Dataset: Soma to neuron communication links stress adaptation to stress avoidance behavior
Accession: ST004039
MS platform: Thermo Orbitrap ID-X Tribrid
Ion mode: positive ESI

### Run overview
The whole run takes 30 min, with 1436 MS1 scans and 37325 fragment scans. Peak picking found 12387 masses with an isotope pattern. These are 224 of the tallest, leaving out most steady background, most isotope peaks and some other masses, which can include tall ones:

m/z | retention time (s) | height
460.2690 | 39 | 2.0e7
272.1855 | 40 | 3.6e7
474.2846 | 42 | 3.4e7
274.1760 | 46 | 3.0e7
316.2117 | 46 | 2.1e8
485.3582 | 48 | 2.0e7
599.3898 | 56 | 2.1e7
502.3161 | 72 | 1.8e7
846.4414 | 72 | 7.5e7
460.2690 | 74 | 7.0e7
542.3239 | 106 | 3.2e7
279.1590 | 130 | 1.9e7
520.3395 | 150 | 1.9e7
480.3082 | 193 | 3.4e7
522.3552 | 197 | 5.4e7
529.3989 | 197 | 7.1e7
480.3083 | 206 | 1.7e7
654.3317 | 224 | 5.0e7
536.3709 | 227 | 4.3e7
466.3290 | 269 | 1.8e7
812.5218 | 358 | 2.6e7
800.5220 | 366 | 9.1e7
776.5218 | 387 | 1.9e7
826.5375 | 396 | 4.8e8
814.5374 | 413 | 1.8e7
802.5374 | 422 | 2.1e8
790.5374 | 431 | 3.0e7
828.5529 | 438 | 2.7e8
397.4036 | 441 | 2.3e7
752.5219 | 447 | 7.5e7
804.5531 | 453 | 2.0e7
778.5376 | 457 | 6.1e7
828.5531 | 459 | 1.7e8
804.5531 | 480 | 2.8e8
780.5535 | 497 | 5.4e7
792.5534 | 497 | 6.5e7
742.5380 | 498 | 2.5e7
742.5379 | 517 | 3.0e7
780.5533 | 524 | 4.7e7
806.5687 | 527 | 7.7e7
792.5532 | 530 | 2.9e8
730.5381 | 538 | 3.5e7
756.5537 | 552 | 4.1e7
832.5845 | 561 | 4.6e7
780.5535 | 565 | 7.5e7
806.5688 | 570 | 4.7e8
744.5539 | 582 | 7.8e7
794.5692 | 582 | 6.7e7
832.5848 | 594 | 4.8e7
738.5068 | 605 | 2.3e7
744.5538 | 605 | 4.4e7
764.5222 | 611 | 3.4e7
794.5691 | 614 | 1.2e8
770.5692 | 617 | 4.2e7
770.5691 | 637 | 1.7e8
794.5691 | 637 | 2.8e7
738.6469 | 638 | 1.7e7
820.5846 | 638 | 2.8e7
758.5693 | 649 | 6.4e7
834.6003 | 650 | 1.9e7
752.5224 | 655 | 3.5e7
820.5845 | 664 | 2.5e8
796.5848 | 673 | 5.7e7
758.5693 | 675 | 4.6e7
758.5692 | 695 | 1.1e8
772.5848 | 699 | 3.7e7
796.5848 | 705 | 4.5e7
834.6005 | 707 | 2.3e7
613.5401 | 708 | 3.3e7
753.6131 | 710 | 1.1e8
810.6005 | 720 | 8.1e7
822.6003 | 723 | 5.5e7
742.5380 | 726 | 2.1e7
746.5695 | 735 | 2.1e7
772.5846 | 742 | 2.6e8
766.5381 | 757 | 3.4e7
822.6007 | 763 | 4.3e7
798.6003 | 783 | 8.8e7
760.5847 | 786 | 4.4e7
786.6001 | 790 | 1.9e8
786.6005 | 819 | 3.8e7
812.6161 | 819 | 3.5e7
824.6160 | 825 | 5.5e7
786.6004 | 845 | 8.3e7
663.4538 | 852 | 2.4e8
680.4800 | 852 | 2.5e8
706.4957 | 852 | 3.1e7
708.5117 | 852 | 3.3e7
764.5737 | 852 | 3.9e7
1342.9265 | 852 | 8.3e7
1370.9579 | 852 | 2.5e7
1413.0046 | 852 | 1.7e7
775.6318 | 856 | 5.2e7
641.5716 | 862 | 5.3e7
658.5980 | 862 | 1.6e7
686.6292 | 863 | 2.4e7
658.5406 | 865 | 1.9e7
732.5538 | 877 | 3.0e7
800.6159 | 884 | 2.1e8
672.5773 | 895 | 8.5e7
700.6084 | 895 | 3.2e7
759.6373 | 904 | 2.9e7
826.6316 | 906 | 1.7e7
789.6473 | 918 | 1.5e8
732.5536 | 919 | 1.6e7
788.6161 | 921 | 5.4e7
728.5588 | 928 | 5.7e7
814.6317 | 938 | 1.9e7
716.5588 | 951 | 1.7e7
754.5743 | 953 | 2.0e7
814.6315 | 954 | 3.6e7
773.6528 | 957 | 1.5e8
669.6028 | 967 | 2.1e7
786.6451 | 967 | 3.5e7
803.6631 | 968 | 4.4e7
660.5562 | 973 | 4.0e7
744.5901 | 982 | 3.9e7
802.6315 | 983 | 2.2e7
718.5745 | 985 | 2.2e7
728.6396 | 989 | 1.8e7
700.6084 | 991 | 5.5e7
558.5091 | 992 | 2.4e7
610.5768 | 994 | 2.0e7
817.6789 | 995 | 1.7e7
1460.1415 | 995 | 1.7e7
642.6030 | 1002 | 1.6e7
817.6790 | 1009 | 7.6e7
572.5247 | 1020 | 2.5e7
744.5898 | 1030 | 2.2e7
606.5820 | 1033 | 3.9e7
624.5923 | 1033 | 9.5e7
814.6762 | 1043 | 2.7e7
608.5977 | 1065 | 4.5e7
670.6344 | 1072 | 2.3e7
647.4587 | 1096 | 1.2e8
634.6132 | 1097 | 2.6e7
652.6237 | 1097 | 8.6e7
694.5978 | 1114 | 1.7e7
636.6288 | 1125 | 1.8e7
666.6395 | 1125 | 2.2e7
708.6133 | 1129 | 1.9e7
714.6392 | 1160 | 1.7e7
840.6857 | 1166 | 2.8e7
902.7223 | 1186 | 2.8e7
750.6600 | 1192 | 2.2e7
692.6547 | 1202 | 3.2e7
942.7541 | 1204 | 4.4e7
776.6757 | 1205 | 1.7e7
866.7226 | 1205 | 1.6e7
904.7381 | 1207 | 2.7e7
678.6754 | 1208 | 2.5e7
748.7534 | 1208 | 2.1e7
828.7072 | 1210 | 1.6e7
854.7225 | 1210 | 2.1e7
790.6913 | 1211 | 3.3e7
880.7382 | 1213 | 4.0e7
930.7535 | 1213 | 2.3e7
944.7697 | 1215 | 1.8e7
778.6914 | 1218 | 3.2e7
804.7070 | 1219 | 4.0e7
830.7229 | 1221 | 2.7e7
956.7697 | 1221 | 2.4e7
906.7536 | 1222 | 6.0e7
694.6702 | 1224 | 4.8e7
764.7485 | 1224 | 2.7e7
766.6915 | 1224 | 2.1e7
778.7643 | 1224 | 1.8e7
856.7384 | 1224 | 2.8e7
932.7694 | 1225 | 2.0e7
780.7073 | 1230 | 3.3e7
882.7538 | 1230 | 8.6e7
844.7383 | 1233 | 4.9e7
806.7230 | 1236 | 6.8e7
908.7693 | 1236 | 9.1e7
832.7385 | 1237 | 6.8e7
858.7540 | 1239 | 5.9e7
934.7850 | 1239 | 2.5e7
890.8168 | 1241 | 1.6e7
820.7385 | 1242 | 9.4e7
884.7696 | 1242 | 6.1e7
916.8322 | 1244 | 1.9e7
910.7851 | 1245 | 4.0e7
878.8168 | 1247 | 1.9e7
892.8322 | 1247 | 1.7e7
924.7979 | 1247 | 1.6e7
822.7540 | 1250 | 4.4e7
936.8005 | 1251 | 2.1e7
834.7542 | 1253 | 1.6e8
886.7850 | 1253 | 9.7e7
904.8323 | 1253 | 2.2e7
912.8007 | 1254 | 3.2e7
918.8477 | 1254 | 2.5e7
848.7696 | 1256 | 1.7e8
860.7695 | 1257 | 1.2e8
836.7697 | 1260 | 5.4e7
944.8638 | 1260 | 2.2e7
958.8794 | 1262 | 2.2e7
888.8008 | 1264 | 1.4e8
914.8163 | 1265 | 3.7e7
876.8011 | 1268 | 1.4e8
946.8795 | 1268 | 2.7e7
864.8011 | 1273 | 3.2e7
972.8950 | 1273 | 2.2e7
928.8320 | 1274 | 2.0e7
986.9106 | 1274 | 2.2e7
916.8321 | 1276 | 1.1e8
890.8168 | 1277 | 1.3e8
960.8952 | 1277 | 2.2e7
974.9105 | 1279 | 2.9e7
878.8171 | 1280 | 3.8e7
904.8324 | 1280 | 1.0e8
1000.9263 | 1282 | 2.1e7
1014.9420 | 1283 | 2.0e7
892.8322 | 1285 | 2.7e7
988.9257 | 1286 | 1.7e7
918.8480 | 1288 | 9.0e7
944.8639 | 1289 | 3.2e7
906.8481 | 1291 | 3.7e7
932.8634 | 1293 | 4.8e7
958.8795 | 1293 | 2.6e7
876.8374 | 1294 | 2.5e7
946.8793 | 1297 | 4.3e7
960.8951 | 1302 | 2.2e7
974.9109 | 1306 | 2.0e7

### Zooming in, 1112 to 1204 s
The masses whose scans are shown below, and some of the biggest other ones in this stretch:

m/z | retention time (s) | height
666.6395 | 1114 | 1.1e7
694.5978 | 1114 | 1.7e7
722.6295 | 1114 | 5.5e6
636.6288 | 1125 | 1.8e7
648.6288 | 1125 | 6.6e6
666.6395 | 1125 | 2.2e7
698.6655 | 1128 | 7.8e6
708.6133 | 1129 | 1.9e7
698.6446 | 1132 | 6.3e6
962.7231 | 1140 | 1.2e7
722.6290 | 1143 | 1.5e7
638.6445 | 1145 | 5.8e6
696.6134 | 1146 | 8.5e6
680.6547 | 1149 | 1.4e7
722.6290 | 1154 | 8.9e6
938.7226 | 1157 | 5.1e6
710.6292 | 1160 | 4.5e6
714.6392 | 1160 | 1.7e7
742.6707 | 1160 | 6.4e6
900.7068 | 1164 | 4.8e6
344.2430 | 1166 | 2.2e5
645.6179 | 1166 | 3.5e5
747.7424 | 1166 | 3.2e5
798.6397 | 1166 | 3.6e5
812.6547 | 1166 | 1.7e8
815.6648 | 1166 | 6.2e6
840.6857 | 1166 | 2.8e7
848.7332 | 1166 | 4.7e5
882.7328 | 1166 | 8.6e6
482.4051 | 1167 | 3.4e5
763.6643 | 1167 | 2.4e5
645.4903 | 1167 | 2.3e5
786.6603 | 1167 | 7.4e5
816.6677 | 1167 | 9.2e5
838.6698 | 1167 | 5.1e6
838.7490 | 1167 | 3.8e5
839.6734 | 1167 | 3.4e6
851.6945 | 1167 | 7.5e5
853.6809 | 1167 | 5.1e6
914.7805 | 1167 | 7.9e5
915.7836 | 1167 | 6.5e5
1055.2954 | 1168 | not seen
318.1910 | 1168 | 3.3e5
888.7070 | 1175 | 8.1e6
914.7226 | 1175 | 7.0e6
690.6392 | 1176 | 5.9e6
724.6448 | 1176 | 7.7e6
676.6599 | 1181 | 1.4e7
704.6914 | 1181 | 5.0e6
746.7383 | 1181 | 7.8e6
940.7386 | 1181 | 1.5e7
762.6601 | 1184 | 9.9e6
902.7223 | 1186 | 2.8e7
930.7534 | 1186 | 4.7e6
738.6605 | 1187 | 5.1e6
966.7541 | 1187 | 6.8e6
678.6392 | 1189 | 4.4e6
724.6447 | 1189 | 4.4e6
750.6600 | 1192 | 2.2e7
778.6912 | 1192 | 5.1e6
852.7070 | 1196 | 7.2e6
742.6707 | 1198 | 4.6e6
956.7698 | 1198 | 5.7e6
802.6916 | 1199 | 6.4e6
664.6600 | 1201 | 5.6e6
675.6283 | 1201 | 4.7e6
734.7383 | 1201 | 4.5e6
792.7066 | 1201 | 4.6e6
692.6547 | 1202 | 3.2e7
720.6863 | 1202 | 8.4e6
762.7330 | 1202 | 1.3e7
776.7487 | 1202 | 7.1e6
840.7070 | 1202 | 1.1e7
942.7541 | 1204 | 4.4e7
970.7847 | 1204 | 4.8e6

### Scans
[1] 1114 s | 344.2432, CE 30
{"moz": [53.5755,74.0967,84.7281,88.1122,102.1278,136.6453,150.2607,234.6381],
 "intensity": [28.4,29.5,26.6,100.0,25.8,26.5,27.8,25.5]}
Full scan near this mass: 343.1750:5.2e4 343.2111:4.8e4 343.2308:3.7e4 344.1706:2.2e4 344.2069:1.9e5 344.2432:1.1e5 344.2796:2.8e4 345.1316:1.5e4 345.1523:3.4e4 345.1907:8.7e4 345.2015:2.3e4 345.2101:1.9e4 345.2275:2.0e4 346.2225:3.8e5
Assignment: Best ion formula, uncertain: C18H34NO5+. The spectrum may be mixed.
Fragment ions:
  74.0967 C4H12N+
  88.1122 C5H14N+
  102.1278 C6H16N+

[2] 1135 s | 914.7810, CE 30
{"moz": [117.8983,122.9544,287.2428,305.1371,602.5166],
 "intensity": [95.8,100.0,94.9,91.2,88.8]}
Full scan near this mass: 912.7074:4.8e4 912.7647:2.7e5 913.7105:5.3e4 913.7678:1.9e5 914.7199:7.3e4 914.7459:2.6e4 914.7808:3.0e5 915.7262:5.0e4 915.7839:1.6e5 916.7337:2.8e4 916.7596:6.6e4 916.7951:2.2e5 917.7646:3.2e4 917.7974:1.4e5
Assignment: Best ion formula, uncertain: C57H104NO7+. This scan alone may not settle the call.

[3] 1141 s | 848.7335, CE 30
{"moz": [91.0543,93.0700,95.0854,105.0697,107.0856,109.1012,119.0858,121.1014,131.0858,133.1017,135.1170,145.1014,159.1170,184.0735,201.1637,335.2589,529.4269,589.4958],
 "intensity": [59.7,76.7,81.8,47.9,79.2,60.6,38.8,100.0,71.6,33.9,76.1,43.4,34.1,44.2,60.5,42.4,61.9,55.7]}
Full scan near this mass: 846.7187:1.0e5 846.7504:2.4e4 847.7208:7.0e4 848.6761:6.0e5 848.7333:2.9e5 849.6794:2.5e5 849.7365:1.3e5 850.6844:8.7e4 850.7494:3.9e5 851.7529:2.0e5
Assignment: Small ions: 135.1170 C10H15+, 109.1012 C8H13+, 107.0856 C8H11+, 105.0697 C8H9+, 95.0854 C7H11+, 93.0700 C7H9+, 91.0543 C7H7+. The spectrum may be mixed.

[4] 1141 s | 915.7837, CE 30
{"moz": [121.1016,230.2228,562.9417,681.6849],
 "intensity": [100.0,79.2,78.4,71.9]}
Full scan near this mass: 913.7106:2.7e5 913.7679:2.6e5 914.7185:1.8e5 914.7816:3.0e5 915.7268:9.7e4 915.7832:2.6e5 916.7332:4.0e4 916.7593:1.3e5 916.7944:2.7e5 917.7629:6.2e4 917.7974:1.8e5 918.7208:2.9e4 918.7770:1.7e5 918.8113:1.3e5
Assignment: Best ion formula, uncertain: C57H104NO7+. The selected precursor is its M+1 isotope peak.

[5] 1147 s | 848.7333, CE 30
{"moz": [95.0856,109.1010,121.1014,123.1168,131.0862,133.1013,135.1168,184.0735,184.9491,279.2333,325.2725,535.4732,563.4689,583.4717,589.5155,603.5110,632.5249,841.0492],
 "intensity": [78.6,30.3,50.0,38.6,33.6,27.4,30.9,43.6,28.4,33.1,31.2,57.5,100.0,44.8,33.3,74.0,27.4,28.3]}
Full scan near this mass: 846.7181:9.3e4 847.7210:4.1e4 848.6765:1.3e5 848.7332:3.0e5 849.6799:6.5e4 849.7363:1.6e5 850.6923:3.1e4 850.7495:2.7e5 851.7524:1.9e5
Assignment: Small ions: 135.1168 C10H15+, 133.1013 C10H13+, 123.1168 C9H15+, 121.1014 C9H13+, 109.1010 C8H13+, 95.0856 C7H11+.

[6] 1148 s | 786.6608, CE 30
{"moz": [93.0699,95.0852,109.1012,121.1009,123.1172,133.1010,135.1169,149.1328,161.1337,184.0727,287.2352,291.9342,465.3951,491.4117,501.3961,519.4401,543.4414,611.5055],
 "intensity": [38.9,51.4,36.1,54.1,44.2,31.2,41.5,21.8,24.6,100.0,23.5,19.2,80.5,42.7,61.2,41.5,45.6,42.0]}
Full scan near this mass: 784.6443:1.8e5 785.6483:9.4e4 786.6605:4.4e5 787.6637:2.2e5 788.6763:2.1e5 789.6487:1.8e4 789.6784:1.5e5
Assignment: Small ions: 135.1169 C10H15+, 133.1010 C10H13+, 121.1009 C9H13+, 109.1012 C8H13+, 95.0852 C7H11+, 93.0699 C7H9+.

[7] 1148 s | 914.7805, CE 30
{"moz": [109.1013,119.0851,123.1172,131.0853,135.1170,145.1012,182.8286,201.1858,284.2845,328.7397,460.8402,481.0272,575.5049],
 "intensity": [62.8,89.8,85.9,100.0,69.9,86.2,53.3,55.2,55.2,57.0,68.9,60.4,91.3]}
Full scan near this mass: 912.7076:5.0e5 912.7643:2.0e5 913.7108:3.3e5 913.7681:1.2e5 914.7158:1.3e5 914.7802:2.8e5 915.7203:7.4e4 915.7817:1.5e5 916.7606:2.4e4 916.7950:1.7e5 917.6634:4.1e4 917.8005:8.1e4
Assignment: Best ion formula, uncertain: C57H104NO7+.
Fragment ions:
  109.1013 C8H13+
  119.0851 C9H11+
  123.1172 C9H15+
  131.0853 C10H11+
  135.1170 C10H15+
  145.1012 C11H13+

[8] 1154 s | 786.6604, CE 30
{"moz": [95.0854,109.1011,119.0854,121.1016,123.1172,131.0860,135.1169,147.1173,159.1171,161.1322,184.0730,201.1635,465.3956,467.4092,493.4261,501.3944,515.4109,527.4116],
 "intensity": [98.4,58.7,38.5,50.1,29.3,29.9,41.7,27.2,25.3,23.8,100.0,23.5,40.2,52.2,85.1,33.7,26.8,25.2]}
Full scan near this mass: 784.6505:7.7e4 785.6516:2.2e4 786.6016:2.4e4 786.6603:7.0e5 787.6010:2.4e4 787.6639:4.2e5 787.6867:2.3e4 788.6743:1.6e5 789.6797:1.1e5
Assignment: The ion is best explained as C49H88NO6+.
Fragment ions:
  95.0854 C7H11+
  109.1011 C8H13+
  119.0854 C9H11+
  121.1016 C9H13+
  123.1172 C9H15+
  131.0860 C10H11+
  135.1169 C10H15+
  147.1173 C11H15+
  159.1171 C12H15+
  161.1322 C12H17+
  201.1635 C15H21+
  465.3956 C32H51NO+•
  467.4092 C29H55O4+
  493.4261 C34H55NO+•

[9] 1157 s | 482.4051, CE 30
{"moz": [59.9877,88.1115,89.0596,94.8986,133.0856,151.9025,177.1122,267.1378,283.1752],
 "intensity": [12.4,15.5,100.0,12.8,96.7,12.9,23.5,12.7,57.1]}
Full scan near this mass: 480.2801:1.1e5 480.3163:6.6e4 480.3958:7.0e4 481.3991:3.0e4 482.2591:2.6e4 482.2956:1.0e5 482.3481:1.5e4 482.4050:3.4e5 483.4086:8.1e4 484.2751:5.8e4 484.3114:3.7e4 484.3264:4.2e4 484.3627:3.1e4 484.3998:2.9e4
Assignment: Likely formula C25H52O7 ([M+NH4]+, ion C25H56NO7+). Class: Organooxygen compounds.
Ranked candidates for C25H52O7 [M+NH4]+:
  CCCCCCCCCCCCCOCCOCCOCCOCCOCCOCCO (28%)
  CCCCCCCCCCCC(C)OCCOCCOCCOCCOCCOCCO (in silico) (6%)
  none of these (66%)
Fragment ions:
  283.1752 C12H27O7+

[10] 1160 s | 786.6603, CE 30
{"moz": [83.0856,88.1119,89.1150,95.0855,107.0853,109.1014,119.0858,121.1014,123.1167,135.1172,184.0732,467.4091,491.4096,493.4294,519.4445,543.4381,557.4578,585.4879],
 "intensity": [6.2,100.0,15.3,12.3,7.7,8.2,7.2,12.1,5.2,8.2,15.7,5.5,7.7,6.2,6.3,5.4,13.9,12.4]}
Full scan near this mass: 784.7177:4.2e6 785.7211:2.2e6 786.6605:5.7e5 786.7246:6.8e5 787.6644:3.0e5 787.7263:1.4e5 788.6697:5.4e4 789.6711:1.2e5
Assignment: Composition C49H88NO6+; not identified further. Class: Glycerolipids.
Fragment ions:
  83.0856 C6H11+
  95.0855 C7H11+
  107.0853 C8H11+
  109.1014 C8H13+
  119.0858 C9H11+
  121.1014 C9H13+
  123.1167 C9H15+
  135.1172 C10H15+
  467.4091 C29H55O4+
  491.4096 C31H55O4+
  585.4879 C38H65O4+

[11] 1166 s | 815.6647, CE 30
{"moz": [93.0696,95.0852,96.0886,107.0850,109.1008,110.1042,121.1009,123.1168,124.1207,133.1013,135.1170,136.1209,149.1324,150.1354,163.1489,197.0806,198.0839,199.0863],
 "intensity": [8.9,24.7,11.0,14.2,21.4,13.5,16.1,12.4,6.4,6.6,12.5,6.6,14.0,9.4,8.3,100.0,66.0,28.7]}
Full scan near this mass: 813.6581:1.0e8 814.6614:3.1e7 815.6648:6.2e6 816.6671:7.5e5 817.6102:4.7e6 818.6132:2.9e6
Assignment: Small ions: 149.1324 C11H17+, 135.1170 C10H15+, 133.1013 C10H13+, 123.1168 C9H15+, 121.1009 C9H13+, 109.1008 C8H13+, 107.0850 C8H11+, 95.0852 C7H11+, 93.0696 C7H9+.

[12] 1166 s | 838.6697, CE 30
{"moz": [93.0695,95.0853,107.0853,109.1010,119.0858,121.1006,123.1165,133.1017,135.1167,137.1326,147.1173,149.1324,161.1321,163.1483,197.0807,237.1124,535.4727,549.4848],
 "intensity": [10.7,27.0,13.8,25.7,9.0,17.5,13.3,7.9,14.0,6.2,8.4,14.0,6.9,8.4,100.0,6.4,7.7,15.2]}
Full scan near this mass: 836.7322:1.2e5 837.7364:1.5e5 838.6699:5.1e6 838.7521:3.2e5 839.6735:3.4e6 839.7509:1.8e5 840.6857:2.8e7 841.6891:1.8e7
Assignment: Best ion formula, uncertain: C49H93NO7P+. This ion alone may not settle the call.
Fragment ions:
  93.0695 C7H9+
  95.0853 C7H11+
  107.0853 C8H11+
  109.1010 C8H13+
  119.0858 C9H11+
  121.1006 C9H13+
  123.1165 C9H15+
  133.1017 C10H13+
  135.1167 C10H15+
  137.1326 C10H17+
  147.1173 C11H15+
  149.1324 C11H17+
  161.1321 C12H17+
  163.1483 C12H19+
  197.0807 C10H13O4+
  237.1124 C13H17O4+

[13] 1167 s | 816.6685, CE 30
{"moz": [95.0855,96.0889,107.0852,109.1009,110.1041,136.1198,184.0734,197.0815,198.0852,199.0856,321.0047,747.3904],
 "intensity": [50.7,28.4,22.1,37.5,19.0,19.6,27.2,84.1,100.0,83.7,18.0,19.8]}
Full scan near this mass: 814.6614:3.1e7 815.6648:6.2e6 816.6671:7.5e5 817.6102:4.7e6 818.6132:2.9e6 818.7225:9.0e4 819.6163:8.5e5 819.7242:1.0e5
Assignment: Small ions: 109.1009 C8H13+, 107.0852 C8H11+, 95.0855 C7H11+.

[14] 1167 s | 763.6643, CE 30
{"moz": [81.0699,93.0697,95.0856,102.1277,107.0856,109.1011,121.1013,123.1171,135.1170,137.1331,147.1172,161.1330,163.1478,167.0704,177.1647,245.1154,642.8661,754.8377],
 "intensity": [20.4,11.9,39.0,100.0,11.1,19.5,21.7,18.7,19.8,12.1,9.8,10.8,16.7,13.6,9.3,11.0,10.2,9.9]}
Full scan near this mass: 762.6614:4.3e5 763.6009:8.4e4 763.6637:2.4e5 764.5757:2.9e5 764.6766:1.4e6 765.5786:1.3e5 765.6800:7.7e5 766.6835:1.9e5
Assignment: Composition C47H88NO6+; not identified further. The selected precursor is its M+1 isotope peak.

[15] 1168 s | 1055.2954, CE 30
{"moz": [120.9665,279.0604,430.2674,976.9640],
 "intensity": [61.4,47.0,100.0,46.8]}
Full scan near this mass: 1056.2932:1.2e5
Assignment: Likely siloxane background ion. This scan alone may not settle the call.

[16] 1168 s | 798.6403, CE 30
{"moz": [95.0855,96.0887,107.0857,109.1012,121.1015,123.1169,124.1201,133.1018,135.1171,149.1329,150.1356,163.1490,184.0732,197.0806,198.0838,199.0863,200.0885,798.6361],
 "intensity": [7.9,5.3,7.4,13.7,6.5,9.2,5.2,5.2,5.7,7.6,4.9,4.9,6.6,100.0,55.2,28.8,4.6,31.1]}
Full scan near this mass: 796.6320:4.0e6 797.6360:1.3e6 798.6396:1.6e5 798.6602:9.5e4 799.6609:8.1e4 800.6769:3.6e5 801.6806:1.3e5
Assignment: Small ions: 123.1169 C9H15+, 109.1012 C8H13+, 107.0857 C8H11+, 95.0855 C7H11+.

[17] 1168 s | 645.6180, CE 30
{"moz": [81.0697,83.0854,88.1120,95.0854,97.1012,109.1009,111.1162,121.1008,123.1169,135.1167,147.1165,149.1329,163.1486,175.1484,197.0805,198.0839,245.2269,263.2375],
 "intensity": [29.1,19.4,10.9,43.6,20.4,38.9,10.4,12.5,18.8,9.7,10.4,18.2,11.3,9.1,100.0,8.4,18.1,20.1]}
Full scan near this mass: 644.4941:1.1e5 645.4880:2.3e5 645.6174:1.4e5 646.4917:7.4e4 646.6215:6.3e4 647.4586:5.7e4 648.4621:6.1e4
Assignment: Best ion formula, uncertain: C43H81O3+. This ion alone may not settle the call. The spectrum may be mixed.
Fragment ions:
  81.0697 C6H9+
  83.0854 C6H11+
  95.0854 C7H11+
  97.1012 C7H13+
  109.1009 C8H13+
  111.1162 C8H15+
  121.1008 C9H13+
  123.1169 C9H15+
  135.1167 C10H15+
  147.1165 C11H15+
  149.1329 C11H17+
  163.1486 C12H19+
  175.1484 C13H19+
  245.2269 C18H29+

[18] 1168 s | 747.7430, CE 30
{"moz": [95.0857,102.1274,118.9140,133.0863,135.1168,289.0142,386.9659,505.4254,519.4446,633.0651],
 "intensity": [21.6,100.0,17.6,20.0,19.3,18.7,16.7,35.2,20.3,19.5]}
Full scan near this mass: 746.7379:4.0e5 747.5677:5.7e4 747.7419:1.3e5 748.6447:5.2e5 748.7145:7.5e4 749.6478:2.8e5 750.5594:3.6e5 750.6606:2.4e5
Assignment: Small ions: 135.1168 C10H15+, 102.1274 C6H16N+, 95.0857 C7H11+.

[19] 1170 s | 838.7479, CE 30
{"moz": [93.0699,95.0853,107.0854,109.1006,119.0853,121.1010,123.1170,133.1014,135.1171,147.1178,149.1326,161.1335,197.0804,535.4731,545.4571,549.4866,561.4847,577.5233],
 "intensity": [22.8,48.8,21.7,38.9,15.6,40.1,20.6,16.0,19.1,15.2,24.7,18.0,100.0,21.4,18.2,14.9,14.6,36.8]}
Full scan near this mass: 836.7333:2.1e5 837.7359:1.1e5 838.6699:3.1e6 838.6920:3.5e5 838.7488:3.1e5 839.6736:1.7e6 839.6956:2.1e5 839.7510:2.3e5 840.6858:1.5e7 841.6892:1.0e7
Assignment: Small ions: 149.1326 C11H17+, 123.1170 C9H15+, 121.1010 C9H13+, 119.0853 C9H11+, 109.1006 C8H13+, 107.0854 C8H11+, 95.0853 C7H11+, 93.0699 C7H9+. The spectrum may be mixed.

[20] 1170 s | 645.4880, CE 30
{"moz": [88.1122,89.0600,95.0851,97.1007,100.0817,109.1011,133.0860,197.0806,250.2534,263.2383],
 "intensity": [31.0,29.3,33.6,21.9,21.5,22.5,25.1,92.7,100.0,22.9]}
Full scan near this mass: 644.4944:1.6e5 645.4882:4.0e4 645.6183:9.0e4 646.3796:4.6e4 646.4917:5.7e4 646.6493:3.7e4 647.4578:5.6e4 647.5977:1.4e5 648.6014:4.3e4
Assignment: Small ions: 133.0860 C6H13O3+, 109.1011 C8H13+, 97.1007 C7H13+, 95.0851 C7H11+, 89.0600 C4H9O2+, 88.1122 C5H14N+. The spectrum may be mixed.

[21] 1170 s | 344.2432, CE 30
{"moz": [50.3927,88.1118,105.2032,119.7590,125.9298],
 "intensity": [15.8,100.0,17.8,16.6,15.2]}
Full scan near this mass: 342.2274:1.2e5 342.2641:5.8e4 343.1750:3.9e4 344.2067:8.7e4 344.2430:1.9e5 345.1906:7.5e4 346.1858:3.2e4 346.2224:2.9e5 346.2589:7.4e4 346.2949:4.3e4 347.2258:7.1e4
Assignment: Best ion formula, uncertain: C18H34NO5+. This scan alone may not settle the call.
Fragment ions:
  88.1118 C5H14N+

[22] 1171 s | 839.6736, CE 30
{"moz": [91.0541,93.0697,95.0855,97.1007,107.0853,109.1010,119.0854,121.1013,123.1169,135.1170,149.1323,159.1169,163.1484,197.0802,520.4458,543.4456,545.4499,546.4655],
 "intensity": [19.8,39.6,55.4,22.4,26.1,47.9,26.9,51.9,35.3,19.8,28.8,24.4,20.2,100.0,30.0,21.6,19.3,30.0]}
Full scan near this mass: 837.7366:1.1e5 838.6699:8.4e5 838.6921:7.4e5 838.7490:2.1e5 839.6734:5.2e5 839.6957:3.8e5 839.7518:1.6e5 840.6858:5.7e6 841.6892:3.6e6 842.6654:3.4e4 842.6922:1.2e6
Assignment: Small ions: 159.1169 C12H15+, 149.1323 C11H17+, 135.1170 C10H15+, 123.1169 C9H15+, 121.1013 C9H13+, 119.0854 C9H11+, 109.1010 C8H13+, 107.0853 C8H11+, 97.1007 C7H13+, 95.0855 C7H11+, 93.0697 C7H9+, 91.0541 C7H7+. The spectrum may be mixed.

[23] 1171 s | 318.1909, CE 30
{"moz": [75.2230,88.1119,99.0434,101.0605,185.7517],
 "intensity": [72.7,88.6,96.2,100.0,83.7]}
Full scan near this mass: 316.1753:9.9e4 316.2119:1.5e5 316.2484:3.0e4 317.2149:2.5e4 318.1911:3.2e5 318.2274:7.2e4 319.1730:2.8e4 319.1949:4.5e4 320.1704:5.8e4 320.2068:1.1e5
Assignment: Composition C15H28NO6+; not identified further. This scan alone may not settle the call.
Fragment ions:
  88.1119 C5H14N+
  99.0434 C5H7O2+
  101.0605 C5H9O2+

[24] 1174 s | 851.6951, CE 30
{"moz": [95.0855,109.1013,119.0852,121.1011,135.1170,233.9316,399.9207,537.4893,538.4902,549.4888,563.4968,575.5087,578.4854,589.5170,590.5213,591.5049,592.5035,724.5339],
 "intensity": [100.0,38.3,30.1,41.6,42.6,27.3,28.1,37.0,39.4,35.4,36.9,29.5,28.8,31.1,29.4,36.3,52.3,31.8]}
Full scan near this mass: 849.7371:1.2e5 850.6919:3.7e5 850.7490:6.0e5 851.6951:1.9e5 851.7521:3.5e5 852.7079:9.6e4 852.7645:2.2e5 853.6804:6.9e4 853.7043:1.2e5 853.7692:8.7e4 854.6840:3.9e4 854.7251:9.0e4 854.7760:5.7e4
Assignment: Composition C54H92NO6+; not identified further. Class: Glycerolipids. The selected precursor is its M+1 isotope peak. The spectrum may be mixed.

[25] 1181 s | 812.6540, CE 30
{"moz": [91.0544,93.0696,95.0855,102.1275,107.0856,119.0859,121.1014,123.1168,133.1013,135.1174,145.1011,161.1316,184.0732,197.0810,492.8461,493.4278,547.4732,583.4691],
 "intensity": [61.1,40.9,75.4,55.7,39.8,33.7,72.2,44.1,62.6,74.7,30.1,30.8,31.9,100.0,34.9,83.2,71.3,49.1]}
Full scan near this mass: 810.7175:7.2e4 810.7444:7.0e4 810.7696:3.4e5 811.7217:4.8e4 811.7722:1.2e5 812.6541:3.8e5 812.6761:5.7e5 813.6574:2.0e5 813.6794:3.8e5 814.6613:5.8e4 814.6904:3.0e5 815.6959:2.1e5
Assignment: Small ions: 145.1011 C11H13+, 133.1013 C10H13+, 123.1168 C9H15+, 121.1014 C9H13+, 107.0856 C8H11+, 102.1275 C6H16N+, 95.0855 C7H11+, 93.0696 C7H9+, 91.0544 C7H7+. The spectrum may be mixed.

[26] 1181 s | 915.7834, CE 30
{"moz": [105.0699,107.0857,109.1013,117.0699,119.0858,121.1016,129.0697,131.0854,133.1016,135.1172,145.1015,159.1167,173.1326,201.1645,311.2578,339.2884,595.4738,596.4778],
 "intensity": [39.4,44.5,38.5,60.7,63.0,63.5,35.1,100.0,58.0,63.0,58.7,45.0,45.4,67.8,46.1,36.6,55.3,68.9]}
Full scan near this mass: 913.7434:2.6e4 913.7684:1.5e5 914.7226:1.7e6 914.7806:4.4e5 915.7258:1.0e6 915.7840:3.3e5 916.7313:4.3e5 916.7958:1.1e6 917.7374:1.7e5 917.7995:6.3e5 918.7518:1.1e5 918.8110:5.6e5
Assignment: Best ion formula, uncertain: C57H104NO7+. The spectrum may be mixed.

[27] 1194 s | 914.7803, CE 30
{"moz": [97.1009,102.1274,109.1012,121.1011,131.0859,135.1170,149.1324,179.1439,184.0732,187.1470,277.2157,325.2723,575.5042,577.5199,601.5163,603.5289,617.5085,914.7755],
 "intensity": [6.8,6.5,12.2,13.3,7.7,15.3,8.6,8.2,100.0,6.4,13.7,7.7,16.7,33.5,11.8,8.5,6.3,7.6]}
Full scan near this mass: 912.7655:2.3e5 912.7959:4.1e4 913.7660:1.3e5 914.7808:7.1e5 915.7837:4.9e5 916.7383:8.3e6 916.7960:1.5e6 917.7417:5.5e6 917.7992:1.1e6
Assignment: Small ions: 149.1324 C11H17+, 135.1170 C10H15+, 121.1011 C9H13+, 109.1012 C8H13+, 102.1274 C6H16N+, 97.1009 C7H13+.

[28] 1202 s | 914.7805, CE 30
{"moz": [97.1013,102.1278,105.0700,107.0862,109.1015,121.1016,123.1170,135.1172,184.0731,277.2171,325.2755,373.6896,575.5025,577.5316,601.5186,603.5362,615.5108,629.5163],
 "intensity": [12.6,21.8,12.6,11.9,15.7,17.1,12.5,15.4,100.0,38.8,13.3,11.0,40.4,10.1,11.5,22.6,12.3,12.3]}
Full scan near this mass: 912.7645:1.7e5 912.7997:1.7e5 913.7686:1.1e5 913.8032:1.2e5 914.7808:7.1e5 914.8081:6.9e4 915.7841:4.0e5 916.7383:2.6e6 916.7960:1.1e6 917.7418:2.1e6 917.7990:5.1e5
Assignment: Small ions: 123.1170 C9H15+, 105.0700 C8H9+, 102.1278 C6H16N+, 97.1013 C7H13+.

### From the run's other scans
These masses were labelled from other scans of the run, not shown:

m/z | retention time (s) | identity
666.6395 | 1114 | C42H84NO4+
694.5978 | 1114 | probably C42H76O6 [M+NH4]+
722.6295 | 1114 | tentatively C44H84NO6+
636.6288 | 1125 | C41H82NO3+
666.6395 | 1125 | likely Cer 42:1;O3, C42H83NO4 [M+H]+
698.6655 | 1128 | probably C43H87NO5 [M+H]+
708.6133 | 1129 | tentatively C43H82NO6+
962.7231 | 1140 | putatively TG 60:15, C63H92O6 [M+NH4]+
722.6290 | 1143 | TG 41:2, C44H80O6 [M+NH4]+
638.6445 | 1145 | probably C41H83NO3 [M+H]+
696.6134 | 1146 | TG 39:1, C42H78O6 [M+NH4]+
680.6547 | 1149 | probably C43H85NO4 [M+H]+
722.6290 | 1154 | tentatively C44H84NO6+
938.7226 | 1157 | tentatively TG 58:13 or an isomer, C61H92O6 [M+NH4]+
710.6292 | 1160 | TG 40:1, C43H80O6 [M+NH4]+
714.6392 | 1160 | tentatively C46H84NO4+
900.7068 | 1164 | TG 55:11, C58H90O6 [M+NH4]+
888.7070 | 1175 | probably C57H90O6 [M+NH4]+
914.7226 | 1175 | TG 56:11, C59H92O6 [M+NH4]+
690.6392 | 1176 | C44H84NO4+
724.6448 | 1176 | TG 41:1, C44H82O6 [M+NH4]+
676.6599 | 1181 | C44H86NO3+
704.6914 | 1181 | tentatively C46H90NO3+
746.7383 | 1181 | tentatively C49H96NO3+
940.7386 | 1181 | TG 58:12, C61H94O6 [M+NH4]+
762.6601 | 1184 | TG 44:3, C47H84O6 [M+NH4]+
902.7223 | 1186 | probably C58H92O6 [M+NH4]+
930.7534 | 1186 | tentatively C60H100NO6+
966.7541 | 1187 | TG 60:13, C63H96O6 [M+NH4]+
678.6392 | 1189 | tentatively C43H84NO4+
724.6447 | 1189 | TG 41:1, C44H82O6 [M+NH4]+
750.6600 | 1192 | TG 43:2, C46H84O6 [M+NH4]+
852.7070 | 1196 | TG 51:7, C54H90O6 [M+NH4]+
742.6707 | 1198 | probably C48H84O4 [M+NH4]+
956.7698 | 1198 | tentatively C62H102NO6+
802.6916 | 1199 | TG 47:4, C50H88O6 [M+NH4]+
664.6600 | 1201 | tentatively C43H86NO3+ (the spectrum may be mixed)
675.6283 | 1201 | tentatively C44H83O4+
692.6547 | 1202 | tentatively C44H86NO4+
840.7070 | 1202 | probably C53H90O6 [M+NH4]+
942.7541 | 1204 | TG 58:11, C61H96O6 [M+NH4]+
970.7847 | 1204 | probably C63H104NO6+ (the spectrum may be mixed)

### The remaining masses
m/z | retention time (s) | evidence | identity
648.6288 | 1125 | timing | probably [M+H-H2O]+ of the molecule that gives 666.6395 (likely Cer 42:1;O3)
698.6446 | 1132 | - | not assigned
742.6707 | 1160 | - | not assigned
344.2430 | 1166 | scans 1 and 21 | tentatively C18H34NO5+ (the spectrum may be mixed)
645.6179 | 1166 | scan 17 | tentatively C43H81O3+ (the spectrum may be mixed)
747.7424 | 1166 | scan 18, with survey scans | probably an isotope peak of 746.7380
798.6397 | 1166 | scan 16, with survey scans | probably an isotope peak of 795.6285
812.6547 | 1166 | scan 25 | not assigned
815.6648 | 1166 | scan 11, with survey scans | probably an isotope peak of 812.6547
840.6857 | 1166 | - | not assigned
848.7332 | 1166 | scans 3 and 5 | not assigned
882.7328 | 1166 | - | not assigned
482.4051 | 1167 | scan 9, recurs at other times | probably C25H52O7 [M+NH4]+ (perhaps background, or a peak's tail)
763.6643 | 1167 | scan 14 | perhaps an isotope peak of C47H88NO6+
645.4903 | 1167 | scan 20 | not assigned
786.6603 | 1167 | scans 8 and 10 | C49H88NO6+
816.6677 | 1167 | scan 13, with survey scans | probably an isotope peak of 812.6547
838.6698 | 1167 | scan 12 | tentatively C49H93NO7P+
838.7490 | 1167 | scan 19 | not assigned
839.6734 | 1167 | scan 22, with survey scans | probably an isotope peak of 838.6698
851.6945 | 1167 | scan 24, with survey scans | probably an isotope peak of 850.6914
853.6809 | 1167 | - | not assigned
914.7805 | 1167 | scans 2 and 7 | tentatively C57H104NO7+
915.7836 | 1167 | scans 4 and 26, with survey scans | probably an isotope peak of 914.7805
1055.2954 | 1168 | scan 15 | probably a siloxane background ion (not in the survey scan, so doubtful)
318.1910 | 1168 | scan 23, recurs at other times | probably C15H28NO6+ (perhaps background, or a peak's tail)
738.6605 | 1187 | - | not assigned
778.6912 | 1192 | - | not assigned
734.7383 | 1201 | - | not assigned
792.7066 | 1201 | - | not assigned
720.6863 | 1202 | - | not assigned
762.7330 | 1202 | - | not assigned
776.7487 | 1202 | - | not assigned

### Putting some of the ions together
- At 1125 s, 2 masses probably come from one molecule, likely Cer 42:1;O3 (C42H83NO4): 666.6395 [M+H]+ and 648.6288 [M+H-H2O]+.